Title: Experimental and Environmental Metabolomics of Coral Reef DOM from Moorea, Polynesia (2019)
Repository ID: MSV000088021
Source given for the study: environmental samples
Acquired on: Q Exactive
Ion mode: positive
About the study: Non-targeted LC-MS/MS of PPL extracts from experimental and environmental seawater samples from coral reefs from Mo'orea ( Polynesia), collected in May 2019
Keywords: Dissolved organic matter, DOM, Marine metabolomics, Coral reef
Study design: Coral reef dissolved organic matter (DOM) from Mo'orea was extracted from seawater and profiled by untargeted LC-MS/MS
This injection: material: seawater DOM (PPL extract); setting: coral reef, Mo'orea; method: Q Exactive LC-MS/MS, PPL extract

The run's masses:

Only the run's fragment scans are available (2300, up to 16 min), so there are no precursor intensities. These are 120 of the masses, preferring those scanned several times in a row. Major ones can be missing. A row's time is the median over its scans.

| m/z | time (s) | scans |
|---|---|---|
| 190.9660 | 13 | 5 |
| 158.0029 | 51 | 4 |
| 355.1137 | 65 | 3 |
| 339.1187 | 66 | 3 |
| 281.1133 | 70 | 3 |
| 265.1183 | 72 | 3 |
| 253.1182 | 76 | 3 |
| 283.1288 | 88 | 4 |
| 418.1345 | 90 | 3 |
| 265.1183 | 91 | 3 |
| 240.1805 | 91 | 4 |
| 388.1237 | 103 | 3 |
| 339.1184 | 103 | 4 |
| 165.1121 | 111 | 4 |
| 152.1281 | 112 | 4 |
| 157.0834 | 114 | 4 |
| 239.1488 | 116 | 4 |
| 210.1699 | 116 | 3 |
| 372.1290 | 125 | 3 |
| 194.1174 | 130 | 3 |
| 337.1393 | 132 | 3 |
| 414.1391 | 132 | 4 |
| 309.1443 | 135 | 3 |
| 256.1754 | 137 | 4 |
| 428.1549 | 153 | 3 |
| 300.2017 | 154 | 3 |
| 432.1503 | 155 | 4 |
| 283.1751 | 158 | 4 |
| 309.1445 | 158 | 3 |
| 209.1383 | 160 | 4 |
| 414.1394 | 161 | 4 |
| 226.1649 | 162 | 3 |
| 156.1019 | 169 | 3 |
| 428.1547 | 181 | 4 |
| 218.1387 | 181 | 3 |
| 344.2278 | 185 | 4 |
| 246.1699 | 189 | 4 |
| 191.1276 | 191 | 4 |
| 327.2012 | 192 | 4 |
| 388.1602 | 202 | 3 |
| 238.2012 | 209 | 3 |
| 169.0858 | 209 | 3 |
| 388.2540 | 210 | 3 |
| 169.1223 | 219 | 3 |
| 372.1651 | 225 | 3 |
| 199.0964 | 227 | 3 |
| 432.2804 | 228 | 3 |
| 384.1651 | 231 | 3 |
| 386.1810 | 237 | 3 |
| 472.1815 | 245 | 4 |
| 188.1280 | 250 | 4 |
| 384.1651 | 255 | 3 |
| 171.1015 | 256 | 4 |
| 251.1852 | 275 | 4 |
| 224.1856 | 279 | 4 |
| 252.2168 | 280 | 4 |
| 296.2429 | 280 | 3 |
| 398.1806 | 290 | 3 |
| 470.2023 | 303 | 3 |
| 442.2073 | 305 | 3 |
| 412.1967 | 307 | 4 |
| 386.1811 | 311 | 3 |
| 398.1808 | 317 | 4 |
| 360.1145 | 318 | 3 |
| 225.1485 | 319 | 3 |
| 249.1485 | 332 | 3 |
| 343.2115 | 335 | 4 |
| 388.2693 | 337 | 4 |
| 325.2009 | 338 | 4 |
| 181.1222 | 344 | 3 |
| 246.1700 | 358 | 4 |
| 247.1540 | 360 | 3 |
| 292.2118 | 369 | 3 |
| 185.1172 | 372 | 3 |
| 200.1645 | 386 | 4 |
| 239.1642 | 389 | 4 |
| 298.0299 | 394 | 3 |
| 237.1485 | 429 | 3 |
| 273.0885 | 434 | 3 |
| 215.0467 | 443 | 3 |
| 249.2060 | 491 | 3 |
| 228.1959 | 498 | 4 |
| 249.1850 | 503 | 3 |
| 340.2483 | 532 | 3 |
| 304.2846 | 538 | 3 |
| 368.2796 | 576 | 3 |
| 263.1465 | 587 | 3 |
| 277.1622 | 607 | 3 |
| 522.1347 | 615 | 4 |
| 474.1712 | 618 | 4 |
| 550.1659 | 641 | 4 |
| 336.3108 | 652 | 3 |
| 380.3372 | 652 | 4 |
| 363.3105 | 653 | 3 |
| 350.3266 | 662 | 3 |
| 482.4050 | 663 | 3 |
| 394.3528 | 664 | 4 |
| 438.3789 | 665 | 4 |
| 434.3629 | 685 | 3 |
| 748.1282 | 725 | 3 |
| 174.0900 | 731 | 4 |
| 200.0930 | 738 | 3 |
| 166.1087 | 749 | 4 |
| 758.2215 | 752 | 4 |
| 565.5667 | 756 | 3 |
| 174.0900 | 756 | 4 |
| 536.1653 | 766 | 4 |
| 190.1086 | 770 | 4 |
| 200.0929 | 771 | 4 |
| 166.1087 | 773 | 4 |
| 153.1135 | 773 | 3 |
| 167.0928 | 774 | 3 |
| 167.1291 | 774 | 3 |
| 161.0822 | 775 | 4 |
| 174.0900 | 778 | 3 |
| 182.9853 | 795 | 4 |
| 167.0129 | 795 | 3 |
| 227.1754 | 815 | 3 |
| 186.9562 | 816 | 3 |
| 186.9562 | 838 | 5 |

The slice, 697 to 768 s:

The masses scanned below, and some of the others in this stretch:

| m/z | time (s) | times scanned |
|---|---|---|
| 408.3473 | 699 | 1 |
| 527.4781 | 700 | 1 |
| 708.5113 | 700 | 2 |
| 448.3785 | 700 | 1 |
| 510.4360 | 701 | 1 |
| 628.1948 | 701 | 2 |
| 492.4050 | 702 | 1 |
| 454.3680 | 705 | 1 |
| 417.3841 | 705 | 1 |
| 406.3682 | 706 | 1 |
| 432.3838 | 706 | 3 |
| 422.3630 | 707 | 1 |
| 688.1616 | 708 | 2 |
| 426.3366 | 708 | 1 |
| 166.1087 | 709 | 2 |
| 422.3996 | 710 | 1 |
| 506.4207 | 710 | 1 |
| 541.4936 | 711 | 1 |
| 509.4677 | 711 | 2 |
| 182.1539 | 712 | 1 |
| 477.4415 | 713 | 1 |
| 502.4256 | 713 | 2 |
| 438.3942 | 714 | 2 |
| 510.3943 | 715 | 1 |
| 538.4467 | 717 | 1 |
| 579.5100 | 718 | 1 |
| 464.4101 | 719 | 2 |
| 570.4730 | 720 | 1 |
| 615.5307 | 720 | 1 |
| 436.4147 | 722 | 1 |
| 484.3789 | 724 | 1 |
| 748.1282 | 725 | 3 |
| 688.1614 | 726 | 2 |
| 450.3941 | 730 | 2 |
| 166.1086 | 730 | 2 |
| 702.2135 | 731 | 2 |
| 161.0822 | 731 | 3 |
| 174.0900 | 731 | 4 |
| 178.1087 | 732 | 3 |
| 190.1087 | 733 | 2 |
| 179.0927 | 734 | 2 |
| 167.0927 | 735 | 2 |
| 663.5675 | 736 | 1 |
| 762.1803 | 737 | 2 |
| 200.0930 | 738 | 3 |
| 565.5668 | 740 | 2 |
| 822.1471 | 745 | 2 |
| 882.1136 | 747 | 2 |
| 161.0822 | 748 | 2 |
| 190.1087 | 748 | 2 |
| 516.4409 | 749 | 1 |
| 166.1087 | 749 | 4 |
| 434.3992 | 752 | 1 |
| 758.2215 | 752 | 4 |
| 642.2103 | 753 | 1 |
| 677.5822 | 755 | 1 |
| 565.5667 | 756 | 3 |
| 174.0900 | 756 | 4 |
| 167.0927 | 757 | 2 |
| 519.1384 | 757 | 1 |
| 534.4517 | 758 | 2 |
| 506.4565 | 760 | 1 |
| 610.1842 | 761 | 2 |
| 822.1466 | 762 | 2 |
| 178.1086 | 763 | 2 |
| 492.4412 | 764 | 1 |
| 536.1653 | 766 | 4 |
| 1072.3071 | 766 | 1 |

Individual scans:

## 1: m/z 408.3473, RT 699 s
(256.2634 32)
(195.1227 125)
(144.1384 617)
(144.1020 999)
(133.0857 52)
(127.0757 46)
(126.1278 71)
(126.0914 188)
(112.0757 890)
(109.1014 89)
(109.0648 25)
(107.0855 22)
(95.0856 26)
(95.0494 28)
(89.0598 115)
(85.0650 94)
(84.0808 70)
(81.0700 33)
Ion formula C25H46NO3+; adduct and structure open. (p = 0.93).
Peak formulas, by exact mass:
  144.1384 = C8H18NO+
  144.1020 = C7H14NO2+
  127.0757 = C7H11O2+
  126.1278 = C8H16N+
  126.0914 = C7H12NO+
  112.0757 = C6H10NO+
  109.1014 = C8H13+
  85.0650 = C5H9O+
  84.0808 = C5H10N+

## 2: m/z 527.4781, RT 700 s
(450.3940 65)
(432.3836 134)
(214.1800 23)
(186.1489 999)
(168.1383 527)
Ion formula C31H63N2O4+; adduct and structure open. (p = 0.99). Class: Fatty Acyls.
Peak formulas, by exact mass:
  450.3940 = C28H52NO3+
  432.3836 = C28H50NO2+
  186.1489 = C10H20NO2+
  168.1383 = C10H18NO+

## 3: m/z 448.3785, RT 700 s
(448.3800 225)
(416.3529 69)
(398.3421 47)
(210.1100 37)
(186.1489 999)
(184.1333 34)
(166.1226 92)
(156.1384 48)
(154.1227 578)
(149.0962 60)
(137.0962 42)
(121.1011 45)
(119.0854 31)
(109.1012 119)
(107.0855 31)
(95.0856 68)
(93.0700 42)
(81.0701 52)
Tentative composition C28H50NO3+. (p = 0.87).
Peak formulas, by exact mass:
  448.3800 = C28H50NO3+ precursor
  416.3529 = C27H46NO2+
  398.3421 = C27H44NO+
  186.1489 = C10H20NO2+
  166.1226 = C10H16NO+
  156.1384 = C9H18NO+
  154.1227 = C9H16NO+
  149.0962 = C10H13O+
  137.0962 = C9H13O+
  121.1011 = C9H13+
  109.1012 = C8H13+
  95.0856 = C7H11+
  93.0700 = C7H9+
  81.0701 = C6H9+

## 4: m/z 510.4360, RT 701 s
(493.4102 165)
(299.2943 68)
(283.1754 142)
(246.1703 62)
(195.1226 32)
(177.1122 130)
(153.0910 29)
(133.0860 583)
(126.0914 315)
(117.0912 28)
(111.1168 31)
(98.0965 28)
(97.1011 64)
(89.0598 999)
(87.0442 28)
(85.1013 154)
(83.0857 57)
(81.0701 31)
Ion formula C27H60NO7+; adduct and structure open. (p = 1.00). Class: Organooxygen compounds.
Peak formulas, by exact mass:
  493.4102 = C27H57O7+
  283.1754 = C12H27O7+
  246.1703 = C12H24NO4+
  97.1011 = C7H13+
  85.1013 = C6H13+
  83.0857 = C6H11+

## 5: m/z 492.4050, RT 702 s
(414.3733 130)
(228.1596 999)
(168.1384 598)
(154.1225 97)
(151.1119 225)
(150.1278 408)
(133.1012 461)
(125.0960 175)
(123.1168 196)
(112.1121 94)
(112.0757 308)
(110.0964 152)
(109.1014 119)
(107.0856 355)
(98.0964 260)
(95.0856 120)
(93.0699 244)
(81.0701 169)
Ion formula C30H54NO4+; adduct and structure open. (p = 0.91).
Peak formulas, by exact mass:
  414.3733 = C28H48NO+
  228.1596 = C12H22NO3+
  168.1384 = C10H18NO+
  154.1225 = C9H16NO+
  151.1119 = C10H15O+
  150.1278 = C10H16N+
  133.1012 = C10H13+
  125.0960 = C8H13O+
  123.1168 = C9H15+
  112.1121 = C7H14N+
  112.0757 = C6H10NO+
  110.0964 = C7H12N+
  109.1014 = C8H13+
  107.0856 = C8H11+
  98.0964 = C6H12N+
  95.0856 = C7H11+
  93.0699 = C7H9+
  81.0701 = C6H9+

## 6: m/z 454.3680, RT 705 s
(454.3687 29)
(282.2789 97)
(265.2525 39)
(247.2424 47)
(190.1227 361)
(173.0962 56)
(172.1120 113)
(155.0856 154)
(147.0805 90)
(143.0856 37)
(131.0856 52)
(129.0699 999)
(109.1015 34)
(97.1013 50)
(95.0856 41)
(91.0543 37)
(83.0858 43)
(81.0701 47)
Tentative composition C30H48NO2+. (p = 0.75).
Peak formulas, by exact mass:
  454.3687 = C30H48NO2+ precursor
  282.2789 = C18H36NO+
  247.2424 = C18H31+
  190.1227 = C12H16NO+
  173.0962 = C12H13O+
  172.1120 = C12H14N+
  155.0856 = C12H11+
  147.0805 = C10H11O+
  131.0856 = C10H11+
  129.0699 = C10H9+
  97.1013 = C7H13+
  95.0856 = C7H11+
  83.0858 = C6H11+
  81.0701 = C6H9+

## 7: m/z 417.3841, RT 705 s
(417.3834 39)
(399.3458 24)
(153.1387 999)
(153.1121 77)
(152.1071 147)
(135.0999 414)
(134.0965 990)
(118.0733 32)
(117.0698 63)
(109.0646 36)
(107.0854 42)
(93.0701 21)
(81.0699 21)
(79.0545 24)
Tentative composition C27H49N2O+. (p = 0.56).
Peak formulas, by exact mass:
  417.3834 = C27H49N2O+ precursor
  153.1387 = C9H17N2+
  152.1071 = C9H14NO+
  134.0965 = C9H12N+
  117.0698 = C9H9+
  107.0854 = C8H11+

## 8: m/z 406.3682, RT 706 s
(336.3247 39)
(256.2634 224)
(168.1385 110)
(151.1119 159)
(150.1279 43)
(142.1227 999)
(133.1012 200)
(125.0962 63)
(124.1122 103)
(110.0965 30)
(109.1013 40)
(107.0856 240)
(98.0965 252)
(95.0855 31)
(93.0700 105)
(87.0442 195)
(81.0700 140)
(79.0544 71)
Ion formula C26H48NO2+; adduct and structure open. (p = 0.98).
Peak formulas, by exact mass:
  256.2634 = C16H34NO+
  168.1385 = C10H18NO+
  151.1119 = C10H15O+
  150.1279 = C10H16N+
  142.1227 = C8H16NO+
  133.1012 = C10H13+
  125.0962 = C8H13O+
  124.1122 = C8H14N+
  107.0856 = C8H11+
  98.0965 = C6H12N+
  93.0700 = C7H9+
  87.0442 = C4H7O2+
  81.0700 = C6H9+
  79.0544 = C6H7+

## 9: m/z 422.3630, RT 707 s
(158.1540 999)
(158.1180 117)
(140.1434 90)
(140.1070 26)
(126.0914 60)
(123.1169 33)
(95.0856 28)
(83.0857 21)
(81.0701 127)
Likely formula C26H47NO3 ([M+H]+, ion C26H48NO3+). (p = 0.87).
Peak formulas, by exact mass:
  158.1540 = C9H20NO+
  158.1180 = C8H16NO2+
  140.1434 = C9H18N+
  126.0914 = C7H12NO+
  81.0701 = C6H9+

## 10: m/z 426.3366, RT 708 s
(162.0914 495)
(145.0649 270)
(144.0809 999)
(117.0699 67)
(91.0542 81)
Ion formula C28H44NO2+; adduct and structure open. (p = 0.99).
Peak formulas, by exact mass:
  162.0914 = C10H12NO+
  145.0649 = C10H9O+
  144.0809 = C10H10N+
  117.0699 = C9H9+
  91.0542 = C7H7+

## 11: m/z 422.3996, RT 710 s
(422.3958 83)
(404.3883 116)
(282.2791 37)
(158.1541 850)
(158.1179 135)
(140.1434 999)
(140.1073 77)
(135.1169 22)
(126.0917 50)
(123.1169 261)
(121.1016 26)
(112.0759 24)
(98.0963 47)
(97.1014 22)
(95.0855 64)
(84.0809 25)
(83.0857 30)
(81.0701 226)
Ion formula C27H52NO2+; adduct and structure open. (p = 1.00).
Peak formulas, by exact mass:
  422.3958 = C27H52NO2+ precursor
  404.3883 = C27H50NO+
  158.1541 = C9H20NO+
  158.1179 = C8H16NO2+
  140.1434 = C9H18N+
  140.1073 = C8H14NO+
  126.0917 = C7H12NO+
  123.1169 = C9H15+
  98.0963 = C6H12N+
  95.0855 = C7H11+
  81.0701 = C6H9+

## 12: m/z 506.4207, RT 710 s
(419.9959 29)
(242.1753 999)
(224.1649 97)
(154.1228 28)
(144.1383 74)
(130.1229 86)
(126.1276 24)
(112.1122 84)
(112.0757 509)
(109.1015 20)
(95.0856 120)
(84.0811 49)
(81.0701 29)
Tentative composition C31H56NO4+. (p = 0.71).
Peak formulas, by exact mass:
  242.1753 = C13H24NO3+
  224.1649 = C13H22NO2+
  144.1383 = C8H18NO+
  130.1229 = C7H16NO+
  112.1122 = C7H14N+
  112.0757 = C6H10NO+
  95.0856 = C7H11+
  84.0811 = C5H10N+

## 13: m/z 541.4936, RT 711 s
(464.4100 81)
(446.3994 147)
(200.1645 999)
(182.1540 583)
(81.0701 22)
Tentative composition C32H65N2O4+. (p = 0.88). Class: Fatty Acyls.
Peak formulas, by exact mass:
  464.4100 = C29H54NO3+
  446.3994 = C29H52NO2+
  200.1645 = C11H22NO2+
  182.1540 = C11H20NO+

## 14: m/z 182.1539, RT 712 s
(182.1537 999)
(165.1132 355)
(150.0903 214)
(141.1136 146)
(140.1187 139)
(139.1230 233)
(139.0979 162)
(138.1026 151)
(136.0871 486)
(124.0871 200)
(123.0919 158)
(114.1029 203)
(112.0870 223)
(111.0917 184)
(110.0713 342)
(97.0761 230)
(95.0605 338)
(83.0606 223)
Tentative composition C11H20NO+. Another ion of the same compound would help confirm this.

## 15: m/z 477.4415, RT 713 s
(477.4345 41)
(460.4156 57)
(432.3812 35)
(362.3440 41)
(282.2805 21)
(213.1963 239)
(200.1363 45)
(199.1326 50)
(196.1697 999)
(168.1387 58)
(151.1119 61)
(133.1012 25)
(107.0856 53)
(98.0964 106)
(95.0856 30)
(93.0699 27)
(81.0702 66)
Tentative composition C30H57N2O2+. (p = 0.84).
Peak formulas, by exact mass:
  460.4156 = C30H54NO2+
  213.1963 = C12H25N2O+
  196.1697 = C12H22NO+
  168.1387 = C10H18NO+
  151.1119 = C10H15O+
  107.0856 = C8H11+
  98.0964 = C6H12N+
  81.0702 = C6H9+

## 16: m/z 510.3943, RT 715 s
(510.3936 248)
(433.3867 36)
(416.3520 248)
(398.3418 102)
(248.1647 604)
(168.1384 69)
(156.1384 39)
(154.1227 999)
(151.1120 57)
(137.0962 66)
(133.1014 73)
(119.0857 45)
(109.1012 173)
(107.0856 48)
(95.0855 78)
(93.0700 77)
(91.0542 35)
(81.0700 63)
Ion formula C33H52NO3+; adduct and structure open. (p = 0.91).
Peak formulas, by exact mass:
  510.3936 = C33H52NO3+ precursor
  416.3520 = C27H46NO2+
  398.3418 = C27H44NO+
  248.1647 = C15H22NO2+
  168.1384 = C10H18NO+
  154.1227 = C9H16NO+
  151.1120 = C10H15O+
  137.0962 = C9H13O+
  133.1014 = C10H13+
  119.0857 = C9H11+
  109.1012 = C8H13+
  107.0856 = C8H11+
  95.0855 = C7H11+
  93.0700 = C7H9+
  81.0700 = C6H9+

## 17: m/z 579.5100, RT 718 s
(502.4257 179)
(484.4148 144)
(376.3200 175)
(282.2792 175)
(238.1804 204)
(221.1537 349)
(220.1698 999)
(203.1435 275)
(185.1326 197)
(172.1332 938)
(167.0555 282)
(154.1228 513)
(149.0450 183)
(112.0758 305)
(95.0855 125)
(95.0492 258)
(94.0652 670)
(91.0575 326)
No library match. Ranked ion formulas (unconfirmed): C35H67N2O4+, score 0.44. Small ions: 172.1332 C9H18NO2+, 154.1228 C9H16NO+, 112.0758 C6H10NO+, 95.0855 C7H11+, 95.0492 C6H7O+, 94.0652 C6H8N+.

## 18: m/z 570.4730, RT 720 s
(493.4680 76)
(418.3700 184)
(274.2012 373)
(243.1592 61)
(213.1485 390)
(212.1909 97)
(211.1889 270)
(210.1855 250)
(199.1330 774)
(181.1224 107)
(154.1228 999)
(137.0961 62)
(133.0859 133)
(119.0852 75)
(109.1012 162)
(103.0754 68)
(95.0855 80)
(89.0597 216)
Likely formula C33H63NO6 ([M+H]+, ion C33H64NO6+). (p = 0.73).
Peak formulas, by exact mass:
  274.2012 = C14H28NO4+
  243.1592 = C13H23O4+
  213.1485 = C12H21O3+
  210.1855 = C13H24NO+
  199.1330 = C11H19O3+
  181.1224 = C11H17O2+
  154.1228 = C9H16NO+
  137.0961 = C9H13O+
  119.0852 = C9H11+
  109.1012 = C8H13+
  103.0754 = C5H11O2+
  95.0855 = C7H11+

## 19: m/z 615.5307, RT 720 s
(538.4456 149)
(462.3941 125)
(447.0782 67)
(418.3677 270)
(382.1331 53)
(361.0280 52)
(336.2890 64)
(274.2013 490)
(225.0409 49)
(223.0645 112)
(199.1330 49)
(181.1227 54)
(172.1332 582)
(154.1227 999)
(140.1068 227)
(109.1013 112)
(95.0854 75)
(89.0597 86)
Tentative composition C35H71N2O6+. (p = 0.65).
Peak formulas, by exact mass:
  538.4456 = C32H60NO5+
  336.2890 = C21H38NO2+
  274.2013 = C14H28NO4+
  199.1330 = C11H19O3+
  181.1227 = C11H17O2+
  172.1332 = C9H18NO2+
  154.1227 = C9H16NO+
  140.1068 = C8H14NO+
  109.1013 = C8H13+
  95.0854 = C7H11+

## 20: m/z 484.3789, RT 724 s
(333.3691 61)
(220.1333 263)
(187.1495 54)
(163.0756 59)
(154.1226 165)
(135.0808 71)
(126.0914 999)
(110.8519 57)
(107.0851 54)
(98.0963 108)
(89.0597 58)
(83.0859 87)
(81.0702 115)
Tentative composition C31H50NO3+. (p = 0.62).
Peak formulas, by exact mass:
  220.1333 = C13H18NO2+
  163.0756 = C10H11O2+
  154.1226 = C9H16NO+
  135.0808 = C9H11O+
  126.0914 = C7H12NO+
  107.0851 = C8H11+
  98.0963 = C6H12N+
  83.0859 = C6H11+
  81.0702 = C6H9+

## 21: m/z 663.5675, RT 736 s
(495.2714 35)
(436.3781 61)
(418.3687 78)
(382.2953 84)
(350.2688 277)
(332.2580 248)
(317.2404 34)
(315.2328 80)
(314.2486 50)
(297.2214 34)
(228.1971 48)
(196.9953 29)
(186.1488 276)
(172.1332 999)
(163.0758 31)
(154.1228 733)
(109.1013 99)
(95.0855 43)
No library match. Ranked ion formulas (unconfirmed): C40H75N2O5+, score 0.58. If C40H75N2O5+: assigned product ions: 436.3781 C27H50NO3+, 418.3687 C27H48NO2+, 382.2953 C22H40NO4+, 350.2688 C21H36NO3+, 332.2580 C21H34NO2+, 315.2328 C21H31O2+, 314.2486 C21H32NO+, 186.1488 C10H20NO2+, 172.1332 C9H18NO2+, 154.1228 C9H16NO+, 109.1013 C8H13+, 95.0855 C7H11+.

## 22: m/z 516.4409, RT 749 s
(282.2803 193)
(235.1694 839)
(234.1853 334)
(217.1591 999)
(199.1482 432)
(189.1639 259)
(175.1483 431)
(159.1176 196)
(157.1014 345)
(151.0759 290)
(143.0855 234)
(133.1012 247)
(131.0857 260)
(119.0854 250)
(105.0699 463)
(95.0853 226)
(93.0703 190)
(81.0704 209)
Ion formula C33H58NO3+; adduct and structure open. A better scan would help confirm this. (p = 0.96).
Peak formulas, by exact mass:
  235.1694 = C15H23O2+
  234.1853 = C15H24NO+
  217.1591 = C15H21O+
  199.1482 = C15H19+
  189.1639 = C14H21+
  175.1483 = C13H19+
  159.1176 = C12H15+
  157.1014 = C12H13+
  151.0759 = C9H11O2+
  143.0855 = C11H11+
  133.1012 = C10H13+
  131.0857 = C10H11+
  119.0854 = C9H11+
  105.0699 = C8H9+
  95.0853 = C7H11+
  93.0703 = C7H9+
  81.0704 = C6H9+

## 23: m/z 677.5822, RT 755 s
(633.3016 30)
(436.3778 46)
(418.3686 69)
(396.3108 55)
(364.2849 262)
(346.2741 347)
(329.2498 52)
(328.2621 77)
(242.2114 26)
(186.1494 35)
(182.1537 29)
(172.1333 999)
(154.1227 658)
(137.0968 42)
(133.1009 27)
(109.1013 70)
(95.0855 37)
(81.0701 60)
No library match. Ranked ion formulas (unconfirmed): C41H77N2O5+, score 0.77. If C41H77N2O5+: peaks explained: 436.3778 C27H50NO3+, 418.3686 C27H48NO2+, 396.3108 C23H42NO4+, 364.2849 C22H38NO3+, 346.2741 C22H36NO2+, 172.1333 C9H18NO2+, 154.1227 C9H16NO+, 137.0968 C9H13O+, 109.1013 C8H13+, 81.0701 C6H9+.

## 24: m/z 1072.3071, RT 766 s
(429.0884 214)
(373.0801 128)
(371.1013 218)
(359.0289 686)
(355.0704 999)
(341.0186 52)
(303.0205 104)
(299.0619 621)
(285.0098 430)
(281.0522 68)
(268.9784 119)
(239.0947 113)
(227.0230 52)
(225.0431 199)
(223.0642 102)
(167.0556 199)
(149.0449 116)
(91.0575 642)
Reads as siloxane background ion. (p = 0.95)

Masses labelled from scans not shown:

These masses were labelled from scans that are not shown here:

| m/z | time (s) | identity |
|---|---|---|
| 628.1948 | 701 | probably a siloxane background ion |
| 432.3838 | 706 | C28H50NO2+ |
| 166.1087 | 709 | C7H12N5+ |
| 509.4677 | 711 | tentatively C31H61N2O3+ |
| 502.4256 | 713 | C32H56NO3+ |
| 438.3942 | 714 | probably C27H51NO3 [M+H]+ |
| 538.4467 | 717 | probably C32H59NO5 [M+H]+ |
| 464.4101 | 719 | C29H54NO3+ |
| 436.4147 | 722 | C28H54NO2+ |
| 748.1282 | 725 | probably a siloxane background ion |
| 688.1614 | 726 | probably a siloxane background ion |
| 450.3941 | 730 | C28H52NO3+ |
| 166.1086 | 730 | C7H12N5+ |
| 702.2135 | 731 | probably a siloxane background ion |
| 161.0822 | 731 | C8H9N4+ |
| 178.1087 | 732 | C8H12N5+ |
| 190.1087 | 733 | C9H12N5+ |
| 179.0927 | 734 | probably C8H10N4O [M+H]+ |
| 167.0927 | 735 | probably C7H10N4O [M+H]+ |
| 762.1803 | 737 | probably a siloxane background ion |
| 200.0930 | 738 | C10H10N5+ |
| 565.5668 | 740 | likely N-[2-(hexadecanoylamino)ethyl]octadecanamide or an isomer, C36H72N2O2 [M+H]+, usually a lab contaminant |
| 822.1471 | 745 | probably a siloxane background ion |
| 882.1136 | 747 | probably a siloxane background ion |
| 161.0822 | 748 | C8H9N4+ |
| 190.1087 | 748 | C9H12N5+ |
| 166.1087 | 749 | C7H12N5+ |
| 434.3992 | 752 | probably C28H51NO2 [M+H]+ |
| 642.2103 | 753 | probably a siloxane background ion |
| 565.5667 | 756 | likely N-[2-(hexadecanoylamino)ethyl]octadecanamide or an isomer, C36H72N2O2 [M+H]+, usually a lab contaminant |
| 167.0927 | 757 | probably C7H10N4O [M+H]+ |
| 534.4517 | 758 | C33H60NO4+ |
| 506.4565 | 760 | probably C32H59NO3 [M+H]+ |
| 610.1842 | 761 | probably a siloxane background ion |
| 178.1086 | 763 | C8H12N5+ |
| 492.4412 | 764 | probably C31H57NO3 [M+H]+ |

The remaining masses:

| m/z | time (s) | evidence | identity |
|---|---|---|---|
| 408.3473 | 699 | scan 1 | C25H46NO3+ |
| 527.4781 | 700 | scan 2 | C31H63N2O4+ |
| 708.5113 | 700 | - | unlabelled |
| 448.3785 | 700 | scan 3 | tentatively C28H50NO3+ |
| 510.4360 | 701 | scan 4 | C27H60NO7+, in a PEG-type series, so probably a contaminant |
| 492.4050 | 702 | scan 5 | C30H54NO4+ |
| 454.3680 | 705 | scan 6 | tentatively C30H48NO2+ |
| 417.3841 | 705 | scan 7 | tentatively C27H49N2O+ |
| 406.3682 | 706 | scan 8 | C26H48NO2+ |
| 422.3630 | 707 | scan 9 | probably C26H47NO3 [M+H]+ |
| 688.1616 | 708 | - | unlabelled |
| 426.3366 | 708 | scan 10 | C28H44NO2+ |
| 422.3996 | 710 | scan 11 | C27H52NO2+ |
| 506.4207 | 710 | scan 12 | tentatively C31H56NO4+ |
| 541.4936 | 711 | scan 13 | tentatively C32H65N2O4+ |
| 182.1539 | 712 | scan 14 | tentatively C11H20NO+ |
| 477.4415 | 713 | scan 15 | tentatively C30H57N2O2+ |
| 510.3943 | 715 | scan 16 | C33H52NO3+ |
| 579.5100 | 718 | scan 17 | unlabelled |
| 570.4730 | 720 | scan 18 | probably C33H63NO6 [M+H]+ |
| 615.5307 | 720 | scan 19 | tentatively C35H71N2O6+ |
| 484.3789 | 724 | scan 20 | tentatively C31H50NO3+ |
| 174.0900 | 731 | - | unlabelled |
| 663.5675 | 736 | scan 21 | unlabelled |
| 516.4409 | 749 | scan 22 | probably C33H58NO3+ |
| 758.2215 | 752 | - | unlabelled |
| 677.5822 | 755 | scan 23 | unlabelled |
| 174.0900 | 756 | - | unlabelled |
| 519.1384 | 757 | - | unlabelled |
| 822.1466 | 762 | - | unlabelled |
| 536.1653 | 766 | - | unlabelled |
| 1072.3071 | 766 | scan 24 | probably a siloxane background ion |